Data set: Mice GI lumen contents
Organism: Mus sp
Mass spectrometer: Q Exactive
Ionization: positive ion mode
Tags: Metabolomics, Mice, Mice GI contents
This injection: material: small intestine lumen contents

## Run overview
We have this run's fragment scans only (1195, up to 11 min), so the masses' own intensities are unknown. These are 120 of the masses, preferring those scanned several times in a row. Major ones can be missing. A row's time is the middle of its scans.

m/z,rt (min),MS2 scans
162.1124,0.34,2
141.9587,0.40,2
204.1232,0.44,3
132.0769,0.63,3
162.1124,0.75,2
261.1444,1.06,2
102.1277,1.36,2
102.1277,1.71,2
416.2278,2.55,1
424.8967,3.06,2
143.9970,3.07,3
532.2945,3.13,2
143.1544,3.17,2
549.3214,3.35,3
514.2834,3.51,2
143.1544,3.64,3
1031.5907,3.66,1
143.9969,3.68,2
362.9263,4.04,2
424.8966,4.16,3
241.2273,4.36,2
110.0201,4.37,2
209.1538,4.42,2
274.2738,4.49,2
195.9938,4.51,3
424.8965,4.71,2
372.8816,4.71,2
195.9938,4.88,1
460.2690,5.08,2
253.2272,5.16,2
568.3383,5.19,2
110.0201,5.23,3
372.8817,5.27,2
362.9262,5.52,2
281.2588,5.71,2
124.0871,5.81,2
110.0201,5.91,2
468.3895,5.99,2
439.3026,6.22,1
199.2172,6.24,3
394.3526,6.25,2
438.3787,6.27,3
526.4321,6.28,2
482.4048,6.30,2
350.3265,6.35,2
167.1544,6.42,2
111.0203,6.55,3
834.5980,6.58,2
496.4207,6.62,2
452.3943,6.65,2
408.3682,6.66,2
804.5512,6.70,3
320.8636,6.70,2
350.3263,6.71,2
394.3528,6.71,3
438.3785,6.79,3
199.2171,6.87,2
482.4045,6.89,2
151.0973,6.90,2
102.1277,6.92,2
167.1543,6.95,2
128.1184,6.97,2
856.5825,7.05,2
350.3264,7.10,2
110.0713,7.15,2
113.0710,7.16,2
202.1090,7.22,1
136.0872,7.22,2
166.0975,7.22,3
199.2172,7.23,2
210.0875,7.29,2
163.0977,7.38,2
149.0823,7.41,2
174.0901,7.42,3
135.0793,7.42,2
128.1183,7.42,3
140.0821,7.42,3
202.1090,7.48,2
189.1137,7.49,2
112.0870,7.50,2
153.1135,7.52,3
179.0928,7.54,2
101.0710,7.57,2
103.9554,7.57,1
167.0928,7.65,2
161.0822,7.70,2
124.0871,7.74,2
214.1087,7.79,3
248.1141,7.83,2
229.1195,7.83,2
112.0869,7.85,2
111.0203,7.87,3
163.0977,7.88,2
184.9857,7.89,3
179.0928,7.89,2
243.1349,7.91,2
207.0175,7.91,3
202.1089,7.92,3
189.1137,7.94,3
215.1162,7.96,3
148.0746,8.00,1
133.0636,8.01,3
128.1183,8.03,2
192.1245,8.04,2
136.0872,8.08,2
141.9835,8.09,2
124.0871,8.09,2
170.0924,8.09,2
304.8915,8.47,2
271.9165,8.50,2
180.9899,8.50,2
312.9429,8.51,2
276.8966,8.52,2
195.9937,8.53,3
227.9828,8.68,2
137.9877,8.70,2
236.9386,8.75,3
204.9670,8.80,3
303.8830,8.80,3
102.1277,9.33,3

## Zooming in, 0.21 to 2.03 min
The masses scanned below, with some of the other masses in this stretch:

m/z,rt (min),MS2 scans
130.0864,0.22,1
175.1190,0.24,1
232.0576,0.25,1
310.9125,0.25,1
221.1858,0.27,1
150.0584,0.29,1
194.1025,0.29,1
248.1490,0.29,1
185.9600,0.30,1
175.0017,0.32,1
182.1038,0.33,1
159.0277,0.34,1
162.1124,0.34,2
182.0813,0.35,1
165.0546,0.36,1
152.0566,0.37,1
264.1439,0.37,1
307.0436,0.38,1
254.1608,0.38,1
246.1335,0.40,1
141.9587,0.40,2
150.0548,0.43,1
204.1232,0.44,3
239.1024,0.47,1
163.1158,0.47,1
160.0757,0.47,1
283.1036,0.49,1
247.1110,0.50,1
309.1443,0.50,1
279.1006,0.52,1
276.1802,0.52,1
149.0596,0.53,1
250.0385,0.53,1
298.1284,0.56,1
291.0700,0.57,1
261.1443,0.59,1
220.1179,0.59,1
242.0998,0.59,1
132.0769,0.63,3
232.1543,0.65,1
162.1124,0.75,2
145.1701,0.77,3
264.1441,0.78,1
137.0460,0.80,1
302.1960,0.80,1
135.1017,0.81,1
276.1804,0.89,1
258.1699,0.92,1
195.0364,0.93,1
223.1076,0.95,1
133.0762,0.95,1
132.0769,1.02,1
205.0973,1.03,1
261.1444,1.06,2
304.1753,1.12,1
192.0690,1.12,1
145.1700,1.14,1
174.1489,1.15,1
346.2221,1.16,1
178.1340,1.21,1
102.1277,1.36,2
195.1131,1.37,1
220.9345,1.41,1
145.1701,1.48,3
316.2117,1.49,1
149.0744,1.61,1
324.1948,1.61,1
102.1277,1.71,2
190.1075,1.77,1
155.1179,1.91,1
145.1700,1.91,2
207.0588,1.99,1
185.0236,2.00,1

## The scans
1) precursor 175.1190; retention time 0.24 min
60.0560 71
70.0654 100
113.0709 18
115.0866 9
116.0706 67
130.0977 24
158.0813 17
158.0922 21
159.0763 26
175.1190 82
Putatively Arginine (C6H14N4O2, [M+H]+): N=C(N)NCCCC(N)C(=O)O.
Annotated peaks:
175.1190 C6H15N4O2+ (precursor)
158.0922 C6H12N3O2+ (loss of NH3)
130.0977 C5H12N3O+ (loss of CH3NO)
116.0706 C5H10NO2+ (loss of CH5N3)
115.0866 C5H11N2O+ (loss of CH4N2O)
113.0709 C5H9N2O+ (loss of CH6N2O)
70.0654 C4H8N+ (loss of C2H7N3O2)

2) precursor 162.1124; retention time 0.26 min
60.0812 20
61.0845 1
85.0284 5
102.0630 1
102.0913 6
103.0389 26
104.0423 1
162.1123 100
Ion formula C7H16NO3+; adduct and structure open. Confidence 1.00.
Annotated peaks:
162.1123 C7H16NO3+ (precursor)
103.0389 C4H7O3+ (loss of C3H9N)
102.0913 C5H12NO+ (loss of C2H4O2)
85.0284 C4H5O2+
60.0812 C3H10N+ (loss of C4H6O3)

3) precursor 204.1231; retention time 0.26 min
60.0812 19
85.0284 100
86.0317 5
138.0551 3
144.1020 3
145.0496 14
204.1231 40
Putatively Acetylcarnitine (C9H18NO4, [M]+): CC(=O)OC(CC(=O)O)C[N+](C)(C)C.
Annotated peaks:
204.1231 C9H18NO4+ (precursor)
145.0496 C6H9O4+ (loss of C3H9N)
144.1020 C7H14NO2+ (loss of C2H4O2)
85.0284 C4H5O2+ acylcarnitine marker
60.0812 C3H10N+ protonated trimethylamine

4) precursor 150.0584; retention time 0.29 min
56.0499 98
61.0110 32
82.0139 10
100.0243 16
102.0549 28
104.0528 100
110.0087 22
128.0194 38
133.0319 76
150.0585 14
Putatively Methionine (C5H11NO2S, [M+H]+): CSCCC(N)C(=O)O.
Annotated peaks:
150.0585 C5H12NO2S+ (precursor)
133.0319 C5H9O2S+ (loss of NH3)
104.0528 C4H10NS+ (loss of CH2O2)
102.0549 C4H8NO2+ (loss of CH4S)
61.0110 C2H5S+ (loss of C3H7NO2)
56.0499 C3H6N+ (loss of C2H6O2S)

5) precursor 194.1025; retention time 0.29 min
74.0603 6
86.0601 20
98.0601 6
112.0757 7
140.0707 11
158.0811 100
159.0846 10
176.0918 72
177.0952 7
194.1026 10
Ion C7H16NO5+, likely [M+H]+ of C7H15NO5; structure open. Confidence 0.99.
Annotated peaks:
194.1026 C7H16NO5+ (precursor)
176.0918 C7H14NO4+ (loss of H2O)
158.0811 C7H12NO3+ (loss of 2 H2O)
140.0707 C7H10NO2+ (loss of 3 H2O)
112.0757 C6H10NO+
98.0601 C5H8NO+
86.0601 C4H8NO+ (loss of C3H8O4)
74.0603 C3H8NO+ (loss of C4H8O4)
Ranked candidates for C7H15NO5 [M+H]+:
5-(ethylamino)oxane-2,3,4,6-tetrol, CCNC1C(O)OC(O)C(O)C1O, p=0.05
2-(ethylaminooxy)-3,4,5-trihydroxypentanal, CCNOC(C=O)C(O)C(O)CO, p=0.04
N-Methylglucosamine, CNC(C=O)C(O)C(O)C(O)CO, p=0.03
something else, p=0.88

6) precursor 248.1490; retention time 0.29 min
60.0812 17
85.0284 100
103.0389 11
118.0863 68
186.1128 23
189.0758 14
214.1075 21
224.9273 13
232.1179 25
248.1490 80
Fragments are those of a acylcarnitine. Mass fits CAR 4:0;O, C11H21NO5, as [M+H]+. Only the carbons, unsaturation and extra oxygens of the chain are known.
Annotated peaks:
248.1490 C11H22NO5+ (precursor)
232.1179 C10H18NO5+ (loss of CH4)
214.1075 C10H16NO4+
189.0758 C8H13O5+ (loss of C3H9N)
186.1128 C9H16NO3+ (loss of C2H6O2)
118.0863 C5H12NO2+ (loss of C6H10O3)
103.0389 C4H7O3+ (loss of C7H15NO2)
85.0284 C4H5O2+ (loss of C7H17NO3)
60.0812 C3H10N+ (loss of C8H12O5)

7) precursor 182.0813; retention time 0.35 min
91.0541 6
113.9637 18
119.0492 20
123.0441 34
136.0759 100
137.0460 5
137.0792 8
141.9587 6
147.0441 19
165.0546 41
Level 2: Tyrosine | C9H11NO3 | [M+H]+ | NC(Cc1ccc(O)cc1)C(=O)O.
Annotated peaks:
165.0546 C9H9O3+ (loss of NH3)
147.0441 C9H7O2+ (loss of H2O + NH3)
136.0759 C8H10NO+ (loss of CH2O2)
123.0441 C7H7O2+ (loss of C2H5NO)
119.0492 C8H7O+ (loss of CH5NO2)
91.0541 C7H7+ (loss of C2H5NO3)

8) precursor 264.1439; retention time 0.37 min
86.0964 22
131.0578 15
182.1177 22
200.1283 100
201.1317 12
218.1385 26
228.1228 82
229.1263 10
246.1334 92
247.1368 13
Level 3: related to the [M+H]+ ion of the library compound, CC(C)CC(NC(C=O)C(O)C(O)C(O)CO)C(=O)O, with -CH2O (-30.0106 Da). 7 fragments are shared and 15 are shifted. So [M+H]+ of C11H21NO6. The scaffold is a hypothesis.
Annotated peaks:
246.1334 C11H20NO5+ (loss of H2O)
228.1228 C11H18NO4+ (loss of 2 H2O)
218.1385 C10H20NO4+ (loss of CH2O2)
200.1283 C10H18NO3+ (loss of CH2O2 + H2O)
182.1177 C10H16NO2+
86.0964 C5H12N+ (loss of C6H10O6)

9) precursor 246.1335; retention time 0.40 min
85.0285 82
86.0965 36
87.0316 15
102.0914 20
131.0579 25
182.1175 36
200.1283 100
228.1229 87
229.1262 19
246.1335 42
Appears at about the same time as scan 8, and the two masses fit one molecule, C11H21NO6, as [M+H]+ there and [M+H-H2O]+ here. Going by this scan only: Level 3: CAR 4:1;O | C11H19NO5 | [M+H]+. Only the carbons, unsaturation and extra oxygens of the chain are known.
Annotated peaks:
246.1335 C11H20NO5+ (precursor)
228.1229 C11H18NO4+ (loss of H2O)
200.1283 C10H18NO3+ (loss of CH2O2)
182.1175 C10H16NO2+ (loss of CH2O2 + H2O)
102.0914 C5H12NO+ (loss of C6H8O4)
86.0965 C5H12N+ (loss of C6H8O5)
85.0285 C4H5O2+ (loss of C7H15NO3)

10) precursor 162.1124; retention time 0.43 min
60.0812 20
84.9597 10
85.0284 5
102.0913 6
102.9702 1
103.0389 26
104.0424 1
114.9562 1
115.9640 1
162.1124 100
Ion formula C7H16NO3+; adduct and structure open. Confidence 1.00.
Annotated peaks:
162.1124 C7H16NO3+ (precursor)
103.0389 C4H7O3+ (loss of C3H9N)
102.0913 C5H12NO+ (loss of C2H4O2)
85.0284 C4H5O2+
60.0812 C3H10N+ (loss of C4H6O3)

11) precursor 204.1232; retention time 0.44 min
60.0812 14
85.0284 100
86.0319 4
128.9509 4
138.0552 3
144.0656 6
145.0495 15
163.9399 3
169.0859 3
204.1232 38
Acetylcarnitine, C9H18NO4, [M]+, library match (level 2). SMILES CC(=O)OC(CC(=O)O)C[N+](C)(C)C.
Annotated peaks:
204.1232 C9H18NO4+ (precursor)
145.0495 C6H9O4+ (loss of C3H9N)
85.0284 C4H5O2+ acylcarnitine marker
60.0812 C3H10N+ protonated trimethylamine

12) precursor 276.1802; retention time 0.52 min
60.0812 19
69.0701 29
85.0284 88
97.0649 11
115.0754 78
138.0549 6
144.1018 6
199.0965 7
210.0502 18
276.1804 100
acylcarnitine; CAR 6:0;O; C13H25NO5; [M+H]+.
Annotated peaks:
276.1804 C13H26NO5+ (precursor)
199.0965 C10H15O4+
144.1018 C7H14NO2+ (loss of C6H12O3)
138.0549 C7H8NO2+
115.0754 C6H11O2+ (loss of C7H15NO3)
97.0649 C6H9O+ (loss of C7H17NO4)
85.0284 C4H5O2+ (loss of C9H21NO3)
69.0701 C5H9+
60.0812 C3H10N+

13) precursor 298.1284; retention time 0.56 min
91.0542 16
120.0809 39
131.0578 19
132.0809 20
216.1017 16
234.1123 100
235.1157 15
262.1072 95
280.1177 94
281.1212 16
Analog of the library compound (O=CC(NC(Cc1ccccc1)C(=O)O)C(O)C(O)C(O)CO); mass difference -30.0106, -CH2O. (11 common, 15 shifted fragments) Ion C14H20NO6+, neutral C14H19NO6. The formula is firmer than the structure.
Annotated peaks:
280.1177 C14H18NO5+ (loss of H2O)
262.1072 C14H16NO4+ (loss of 2 H2O)
234.1123 C13H16NO3+ (loss of CH2O2 + H2O)
216.1017 C13H14NO2+
132.0809 C9H10N+ (loss of C5H10O6)
120.0809 C8H10N+ (loss of C6H10O6)
91.0542 C7H7+

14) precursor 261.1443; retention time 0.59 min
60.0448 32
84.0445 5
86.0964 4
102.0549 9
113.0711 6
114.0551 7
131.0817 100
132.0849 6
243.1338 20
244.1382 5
Ion C11H21N2O5+, likely [M+H]+ of C11H20N2O5; structure open. Confidence 0.91.
Annotated peaks:
243.1338 C11H19N2O4+ (loss of H2O)
131.0817 C5H11N2O2+ (loss of C6H10O3)
114.0551 C5H8NO2+ (loss of C6H13NO3)
113.0711 C5H9N2O+ (loss of C6H12O4)
102.0549 C4H8NO2+ (loss of C7H13NO3)
86.0964 C5H12N+ (loss of C6H9NO5)
84.0445 C4H6NO+ (loss of C7H15NO4)
60.0448 C2H6NO+

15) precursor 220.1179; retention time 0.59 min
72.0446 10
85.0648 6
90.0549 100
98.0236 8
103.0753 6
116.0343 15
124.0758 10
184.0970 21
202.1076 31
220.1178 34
Neutral formula C9H17NO5 ([M+H]+); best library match pantothenic acid, SMILES O=C(NCCC(=O)O)C(O)C(C)(C)CO.
Annotated peaks:
220.1178 C9H18NO5+ (precursor)
202.1076 C9H16NO4+ (loss of H2O)
184.0970 C9H14NO3+ (loss of 2 H2O)
124.0758 C7H10NO+
116.0343 C4H6NO3+ (loss of C5H12O2)
103.0753 C5H11O2+ (loss of C4H7NO3)
98.0236 C4H4NO2+
90.0549 C3H8NO2+ (loss of C6H10O3)
85.0648 C5H9O+ (loss of C4H9NO4)
72.0446 C3H6NO+ (loss of C6H12O4)

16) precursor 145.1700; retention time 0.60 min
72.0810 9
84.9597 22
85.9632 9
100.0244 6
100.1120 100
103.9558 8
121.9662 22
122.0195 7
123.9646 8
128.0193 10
Ion C8H21N2+, likely [M+H]+ of C8H20N2; structure open. Confidence 0.90.
Annotated peaks:
100.1120 C6H14N+ (loss of C2H7N)
72.0810 C4H10N+ (loss of C4H11N)
Ranked candidates for C8H20N2 [M+H]+:
N,N'-diethylbutane-1,4-diamine, CCNCCCCNCC, p=0.27
something else, p=0.73

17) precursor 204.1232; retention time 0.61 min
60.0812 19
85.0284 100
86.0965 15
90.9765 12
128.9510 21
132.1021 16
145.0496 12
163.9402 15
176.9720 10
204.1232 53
Ion formula C9H18NO4+; adduct and structure open. Confidence 1.00.
Annotated peaks:
204.1232 C9H18NO4+ (precursor)
145.0496 C6H9O4+ (loss of C3H9N)
132.1021 C6H14NO2+ (loss of C3H4O2)
86.0965 C5H12N+ (loss of C4H6O4)
85.0284 C4H5O2+ (loss of C5H13NO2)
60.0812 C3H10N+ (loss of C6H8O4)
Ranked candidates for C9H18NO4 [M]+:
Acetylcarnitine, CC(=O)OC(CC(=O)O)C[N+](C)(C)C, p=0.37
something else, p=0.63

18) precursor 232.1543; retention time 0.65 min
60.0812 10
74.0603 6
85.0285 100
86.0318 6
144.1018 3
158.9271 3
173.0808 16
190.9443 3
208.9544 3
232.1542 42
CAR 4:0, C11H21NO4, [M+H]+ (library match).
Annotated peaks:
232.1542 C11H22NO4+ (precursor)
173.0808 C8H13O4+ (loss of C3H9N)
144.1018 C7H14NO2+ (loss of C4H8O2)
85.0285 C4H5O2+ (loss of C7H17NO2)
60.0812 C3H10N+ (loss of C8H12O4)

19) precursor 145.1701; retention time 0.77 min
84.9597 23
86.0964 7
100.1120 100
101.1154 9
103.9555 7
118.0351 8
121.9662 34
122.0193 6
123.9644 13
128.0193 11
Ion C8H21N2+, likely [M+H]+ of C8H20N2; structure open. Confidence 0.90.
Annotated peaks:
100.1120 C6H14N+ (loss of C2H7N)
86.0964 C5H12N+ (loss of C3H9N)
Ranked candidates for C8H20N2 [M+H]+:
N,N'-diethylbutane-1,4-diamine, CCNCCCCNCC, p=0.27
something else, p=0.73

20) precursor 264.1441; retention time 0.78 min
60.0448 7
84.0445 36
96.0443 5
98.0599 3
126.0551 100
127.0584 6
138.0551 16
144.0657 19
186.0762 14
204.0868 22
Ion C11H22NO6+, likely [M+H]+ of C11H21NO6; structure open. Confidence 0.99.
Annotated peaks:
204.0868 C8H14NO5+ (loss of C3H8O)
186.0762 C8H12NO4+
144.0657 C6H10NO3+ (loss of C5H12O3)
138.0551 C7H8NO2+
126.0551 C6H8NO2+
96.0443 C5H6NO+
84.0445 C4H6NO+ (loss of C7H16O5)
60.0448 C2H6NO+
Ranked candidates for C11H21NO6 [M+H]+:
CC(=O)NC1C(OC(C)C)OC(CO)C(O)C1O, p=0.25
CCCOC1OC(CO)C(O)C(O)C1NC(C)=O, p=0.09
something else, p=0.66

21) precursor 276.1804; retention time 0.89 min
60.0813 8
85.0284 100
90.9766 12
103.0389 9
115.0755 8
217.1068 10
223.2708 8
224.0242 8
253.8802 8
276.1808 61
[M+H]+ of CAR 6:0;O, C13H25NO5 (rule-based lipid annotation). Only the carbons, unsaturation and extra oxygens of the chain are known.
Annotated peaks:
276.1808 C13H26NO5+ (precursor)
217.1068 C10H17O5+ (loss of C3H9N)
115.0755 C6H11O2+ (loss of C7H15NO3)
103.0389 C4H7O3+ (loss of C9H19NO2)
85.0284 C4H5O2+ (loss of C9H21NO3)
60.0813 C3H10N+

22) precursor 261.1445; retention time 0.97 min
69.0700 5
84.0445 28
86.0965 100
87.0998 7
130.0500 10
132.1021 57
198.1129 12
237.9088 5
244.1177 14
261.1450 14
gamma-Glutamylleucine, C11H20N2O5, [M+H]+, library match (level 2). SMILES CC(C)CC(NC(=O)CCC(N)C(=O)O)C(=O)O A positional isomer or stereoisomer could give the same spectrum.
Annotated peaks:
261.1450 C11H21N2O5+ (precursor)
244.1177 C11H18NO5+ (loss of NH3)
198.1129 C10H16NO3+ (loss of CH5NO2)
132.1021 C6H14NO2+ (loss of C5H7NO3)
130.0500 C5H8NO3+ (loss of C6H13NO2)
86.0965 C5H12N+ (loss of C6H9NO5)
84.0445 C4H6NO+ (loss of C7H15NO4)

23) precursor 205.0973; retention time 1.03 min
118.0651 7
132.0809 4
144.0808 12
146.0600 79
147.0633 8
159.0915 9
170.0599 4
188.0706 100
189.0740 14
Neutral formula C11H12N2O2 ([M+H]+); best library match Tryptophan, SMILES NC(Cc1c[nH]c2ccccc12)C(=O)O. The spectrum does not separate it from O=C(O)CNCc1c[nH]c2ccccc12.
Annotated peaks:
188.0706 C11H10NO2+ (loss of NH3)
170.0599 C11H8NO+ (loss of H2O + NH3)
159.0915 C10H11N2+ (loss of CH2O2)
146.0600 C9H8NO+ (loss of C2H5NO)
144.0808 C10H10N+ (loss of CH3NO2)
132.0809 C9H10N+ (loss of C2H3NO2)
118.0651 C8H8N+ (loss of C3H5NO2)

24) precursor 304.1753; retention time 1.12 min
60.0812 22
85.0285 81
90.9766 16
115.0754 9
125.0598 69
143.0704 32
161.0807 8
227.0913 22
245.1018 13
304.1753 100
Fragments are those of a acylcarnitine. Mass fits CAR 7:1;O2, C14H25NO6, as [M+H]+.
Annotated peaks:
304.1753 C14H26NO6+ (precursor)
245.1018 C11H17O6+ (loss of C3H9N)
227.0913 C11H15O5+
161.0807 C7H13O4+ (loss of C7H13NO2)
143.0704 C7H11O3+ (loss of C7H15NO3)
125.0598 C7H9O2+ (loss of C7H17NO4)
115.0754 C6H11O2+ (loss of C8H15NO4)
85.0285 C4H5O2+
60.0812 C3H10N+

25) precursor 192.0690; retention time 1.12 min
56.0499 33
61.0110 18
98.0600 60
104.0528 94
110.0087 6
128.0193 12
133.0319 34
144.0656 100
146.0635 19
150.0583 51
Neutral formula C7H13NO3S ([M+H]+); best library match N-acetyl-dl-methionine, SMILES CSCCC(NC(C)=O)C(=O)O. The spectrum does not separate it from CCCC(=O)NC(CS)C(=O)O.
Annotated peaks:
150.0583 C5H12NO2S+ (loss of C2H2O)
146.0635 C6H12NOS+ (loss of CH2O2)
144.0656 C6H10NO3+ (loss of CH4S)
133.0319 C5H9O2S+ (loss of C2H5NO)
104.0528 C4H10NS+ (loss of C3H4O3)
98.0600 C5H8NO+ (loss of C2H6O2S)
61.0110 C2H5S+ (loss of C5H9NO3)
56.0499 C3H6N+ (loss of C4H8O3S)

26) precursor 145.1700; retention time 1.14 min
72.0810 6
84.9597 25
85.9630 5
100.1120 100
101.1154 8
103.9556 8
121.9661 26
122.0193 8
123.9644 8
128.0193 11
Ion C8H21N2+, likely [M+H]+ of C8H20N2; structure open. Confidence 0.90.
Annotated peaks:
100.1120 C6H14N+ (loss of C2H7N)
72.0810 C4H10N+ (loss of C4H11N)
Ranked candidates for C8H20N2 [M+H]+:
N,N'-diethylbutane-1,4-diamine, CCNCCCCNCC, p=0.27
something else, p=0.73

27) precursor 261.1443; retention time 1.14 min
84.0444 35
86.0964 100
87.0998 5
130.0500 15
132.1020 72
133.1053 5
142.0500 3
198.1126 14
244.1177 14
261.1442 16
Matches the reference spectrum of gamma-Glutamylleucine. Formula C11H20N2O5, ion [M+H]+, structure CC(C)CC(NC(=O)CCC(N)C(=O)O)C(=O)O. Stereochemistry is not determined.
Annotated peaks:
261.1442 C11H21N2O5+ (precursor)
244.1177 C11H18NO5+ (loss of NH3)
198.1126 C10H16NO3+ (loss of CH5NO2)
142.0500 C6H8NO3+ (loss of C5H13NO2)
132.1020 C6H14NO2+ (loss of C5H7NO3)
130.0500 C5H8NO3+ (loss of C6H13NO2)
86.0964 C5H12N+ (loss of C6H9NO5)
84.0444 C4H6NO+ (loss of C7H15NO4)

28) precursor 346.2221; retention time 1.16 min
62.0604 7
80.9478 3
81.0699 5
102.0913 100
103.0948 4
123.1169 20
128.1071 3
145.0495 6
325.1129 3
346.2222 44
Ion C17H32NO6+, likely [M+H]+ of C17H31NO6; structure open. Confidence 0.99.
Annotated peaks:
346.2222 C17H32NO6+ (precursor)
145.0495 C6H9O4+
123.1169 C9H15+
102.0913 C5H12NO+
81.0699 C6H9+
62.0604 C2H8NO+
Ranked candidates for C17H31NO6 [M+H]+:
CC1(C)CC(OC(=O)CCC(=O)OCCO)CC(C)(C)N1CCO (in silico), p=0.16
CC1(C)CC(OCCOC(=O)CCC(=O)O)CC(C)(C)N1CCO (in silico), p=0.05
something else, p=0.79

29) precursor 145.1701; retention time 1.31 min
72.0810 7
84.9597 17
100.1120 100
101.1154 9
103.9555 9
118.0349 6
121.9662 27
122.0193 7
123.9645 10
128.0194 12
Ion C8H21N2+, likely [M+H]+ of C8H20N2; structure open. Confidence 0.91.
Annotated peaks:
100.1120 C6H14N+ (loss of C2H7N)
72.0810 C4H10N+ (loss of C4H11N)
Ranked candidates for C8H20N2 [M+H]+:
N,N'-diethylbutane-1,4-diamine, CCNCCCCNCC, p=0.27
something else, p=0.73

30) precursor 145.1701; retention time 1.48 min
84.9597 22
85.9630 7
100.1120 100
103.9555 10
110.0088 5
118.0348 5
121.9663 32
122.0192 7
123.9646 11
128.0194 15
Ion C8H21N2+, likely [M+H]+ of C8H20N2; structure open. Confidence 0.91.
Annotated peaks:
100.1120 C6H14N+ (loss of C2H7N)
Ranked candidates for C8H20N2 [M+H]+:
N,N'-diethylbutane-1,4-diamine, CCNCCCCNCC, p=0.27
something else, p=0.73

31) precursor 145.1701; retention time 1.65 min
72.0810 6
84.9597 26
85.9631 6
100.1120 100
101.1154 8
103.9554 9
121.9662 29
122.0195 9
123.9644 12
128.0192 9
Ion C8H21N2+, likely [M+H]+ of C8H20N2; structure open. Confidence 0.91.
Annotated peaks:
100.1120 C6H14N+ (loss of C2H7N)
72.0810 C4H10N+ (loss of C4H11N)
Ranked candidates for C8H20N2 [M+H]+:
N,N'-diethylbutane-1,4-diamine, CCNCCCCNCC, p=0.27
something else, p=0.73

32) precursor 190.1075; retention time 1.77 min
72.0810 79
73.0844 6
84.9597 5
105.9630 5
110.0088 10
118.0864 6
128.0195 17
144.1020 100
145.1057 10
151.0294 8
Ion formula C8H16NO4+; adduct and structure open. Confidence 1.00.
Annotated peaks:
144.1020 C7H14NO2+ (loss of CH2O2)
118.0864 C5H12NO2+ (loss of C3H4O2)
72.0810 C4H10N+ (loss of C4H6O4)

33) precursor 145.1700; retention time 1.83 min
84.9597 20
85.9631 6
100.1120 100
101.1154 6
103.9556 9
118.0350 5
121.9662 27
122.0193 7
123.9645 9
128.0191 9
Ion C8H21N2+, likely [M+H]+ of C8H20N2; structure open. Confidence 0.91.
Annotated peaks:
100.1120 C6H14N+ (loss of C2H7N)
Ranked candidates for C8H20N2 [M+H]+:
N,N'-diethylbutane-1,4-diamine, CCNCCCCNCC, p=0.27
something else, p=0.73

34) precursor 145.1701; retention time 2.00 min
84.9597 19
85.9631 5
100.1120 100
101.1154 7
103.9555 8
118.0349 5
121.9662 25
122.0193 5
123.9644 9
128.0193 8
Ion C8H21N2+, likely [M+H]+ of C8H20N2; structure open. Confidence 0.91.
Annotated peaks:
100.1120 C6H14N+ (loss of C2H7N)
Ranked candidates for C8H20N2 [M+H]+:
N,N'-diethylbutane-1,4-diamine, CCNCCCCNCC, p=0.27
something else, p=0.73

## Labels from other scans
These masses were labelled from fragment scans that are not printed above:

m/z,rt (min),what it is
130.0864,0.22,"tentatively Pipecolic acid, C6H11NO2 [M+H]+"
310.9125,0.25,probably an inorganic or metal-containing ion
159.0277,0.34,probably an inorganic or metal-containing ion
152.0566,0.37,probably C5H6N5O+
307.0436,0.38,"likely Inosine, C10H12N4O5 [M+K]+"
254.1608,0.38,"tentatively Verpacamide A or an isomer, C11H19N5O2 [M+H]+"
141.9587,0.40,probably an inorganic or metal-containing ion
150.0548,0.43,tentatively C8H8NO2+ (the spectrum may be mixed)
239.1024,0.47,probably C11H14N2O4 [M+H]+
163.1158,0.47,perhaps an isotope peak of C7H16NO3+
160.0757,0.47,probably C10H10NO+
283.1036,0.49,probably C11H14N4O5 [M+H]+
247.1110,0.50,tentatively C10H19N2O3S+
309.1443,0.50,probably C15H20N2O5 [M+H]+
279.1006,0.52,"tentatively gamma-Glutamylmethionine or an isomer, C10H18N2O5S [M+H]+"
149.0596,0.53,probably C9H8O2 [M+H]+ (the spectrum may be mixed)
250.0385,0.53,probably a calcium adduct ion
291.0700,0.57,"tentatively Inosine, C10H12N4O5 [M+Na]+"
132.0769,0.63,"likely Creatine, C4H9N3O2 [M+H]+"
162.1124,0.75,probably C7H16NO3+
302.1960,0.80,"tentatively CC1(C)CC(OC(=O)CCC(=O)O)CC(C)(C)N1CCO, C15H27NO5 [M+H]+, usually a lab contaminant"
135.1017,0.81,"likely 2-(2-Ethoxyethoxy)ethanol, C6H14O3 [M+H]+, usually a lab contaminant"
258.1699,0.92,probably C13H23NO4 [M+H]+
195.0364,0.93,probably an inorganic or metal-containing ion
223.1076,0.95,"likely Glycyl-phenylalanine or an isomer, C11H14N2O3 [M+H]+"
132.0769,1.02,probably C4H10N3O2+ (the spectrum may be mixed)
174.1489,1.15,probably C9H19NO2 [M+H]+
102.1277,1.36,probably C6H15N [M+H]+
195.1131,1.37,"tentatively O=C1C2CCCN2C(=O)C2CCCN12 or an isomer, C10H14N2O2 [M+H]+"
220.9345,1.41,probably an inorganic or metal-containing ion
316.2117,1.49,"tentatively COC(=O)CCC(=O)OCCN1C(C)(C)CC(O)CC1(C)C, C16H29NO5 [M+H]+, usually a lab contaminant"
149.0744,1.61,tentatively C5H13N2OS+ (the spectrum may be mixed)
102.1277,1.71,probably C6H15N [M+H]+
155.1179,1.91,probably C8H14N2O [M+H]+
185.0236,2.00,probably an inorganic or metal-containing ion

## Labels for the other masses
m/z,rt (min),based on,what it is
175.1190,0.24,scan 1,"putatively Arginine, C6H14N4O2 [M+H]+"
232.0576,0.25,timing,probably [M+K]+ of the molecule that gives 194.1025 (C7H15NO5)
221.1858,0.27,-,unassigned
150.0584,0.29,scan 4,"putatively Methionine, C5H11NO2S [M+H]+"
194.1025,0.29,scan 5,probably C7H15NO5 [M+H]+
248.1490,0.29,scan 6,"CAR 4:0;O, C11H21NO5 [M+H]+"
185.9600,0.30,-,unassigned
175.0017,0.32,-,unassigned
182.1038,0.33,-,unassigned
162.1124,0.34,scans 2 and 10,C7H16NO3+
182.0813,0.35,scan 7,"putatively Tyrosine, C9H11NO3 [M+H]+"
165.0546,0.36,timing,probably [M+H-NH3]+ of the molecule that gives 182.0813 (putatively Tyrosine)
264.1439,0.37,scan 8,probably C11H21NO6 [M+H]+
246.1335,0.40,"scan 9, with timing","CAR 4:1;O, C11H19NO5 [M+H]+, though it may just be [M+H-H2O]+ of the molecule that gives 264.1439 (C11H21NO6)"
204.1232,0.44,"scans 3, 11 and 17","putatively Acetylcarnitine, C9H18NO4 [M]+"
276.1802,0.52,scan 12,"CAR 6:0;O, C13H25NO5 [M+H]+"
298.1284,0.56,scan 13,C14H20NO6+
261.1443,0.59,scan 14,probably C11H20N2O5 [M+H]+
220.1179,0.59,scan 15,"putatively pantothenic acid, C9H17NO5 [M+H]+"
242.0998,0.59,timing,probably [M+Na]+ of the molecule that gives 220.1179 (putatively pantothenic acid)
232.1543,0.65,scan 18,"putatively CAR 4:0, C11H21NO4 [M+H]+"
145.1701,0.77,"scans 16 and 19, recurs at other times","probably C8H20N2 [M+H]+ (perhaps background, or a peak's tail)"
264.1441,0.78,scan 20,probably C11H21NO6 [M+H]+
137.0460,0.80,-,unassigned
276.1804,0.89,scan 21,"CAR 6:0;O, C13H25NO5 [M+H]+"
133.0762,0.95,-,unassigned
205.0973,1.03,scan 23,"putatively Tryptophan or an isomer, C11H12N2O2 [M+H]+"
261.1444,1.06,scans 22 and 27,"putatively gamma-Glutamylleucine or an isomer, C11H20N2O5 [M+H]+"
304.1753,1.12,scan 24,"CAR 7:1;O2, C14H25NO6 [M+H]+"
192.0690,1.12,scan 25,"putatively N-acetyl-dl-methionine or an isomer, C7H13NO3S [M+H]+"
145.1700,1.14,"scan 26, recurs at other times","probably C8H20N2 [M+H]+ (perhaps background, or a peak's tail)"
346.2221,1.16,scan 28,probably C17H31NO6 [M+H]+
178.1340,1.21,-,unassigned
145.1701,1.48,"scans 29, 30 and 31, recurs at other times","probably C8H20N2 [M+H]+ (perhaps background, or a peak's tail)"
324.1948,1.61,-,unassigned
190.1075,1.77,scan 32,C8H16NO4+
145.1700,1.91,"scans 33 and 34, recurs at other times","probably C8H20N2 [M+H]+ (perhaps background, or a peak's tail)"
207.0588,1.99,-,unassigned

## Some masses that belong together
- At 0.29 min, 2 masses probably come from one molecule, C7H15NO5: 194.1025 [M+H]+ and 232.0576 [M+K]+.
- At 0.35 min, 2 masses probably come from one molecule, putatively Tyrosine (C9H11NO3): 182.0813 [M+H]+ and 165.0546 [M+H-NH3]+.
- At 0.59 min, 2 masses probably come from one molecule, putatively pantothenic acid (C9H17NO5): 220.1179 [M+H]+ and 242.0998 [M+Na]+.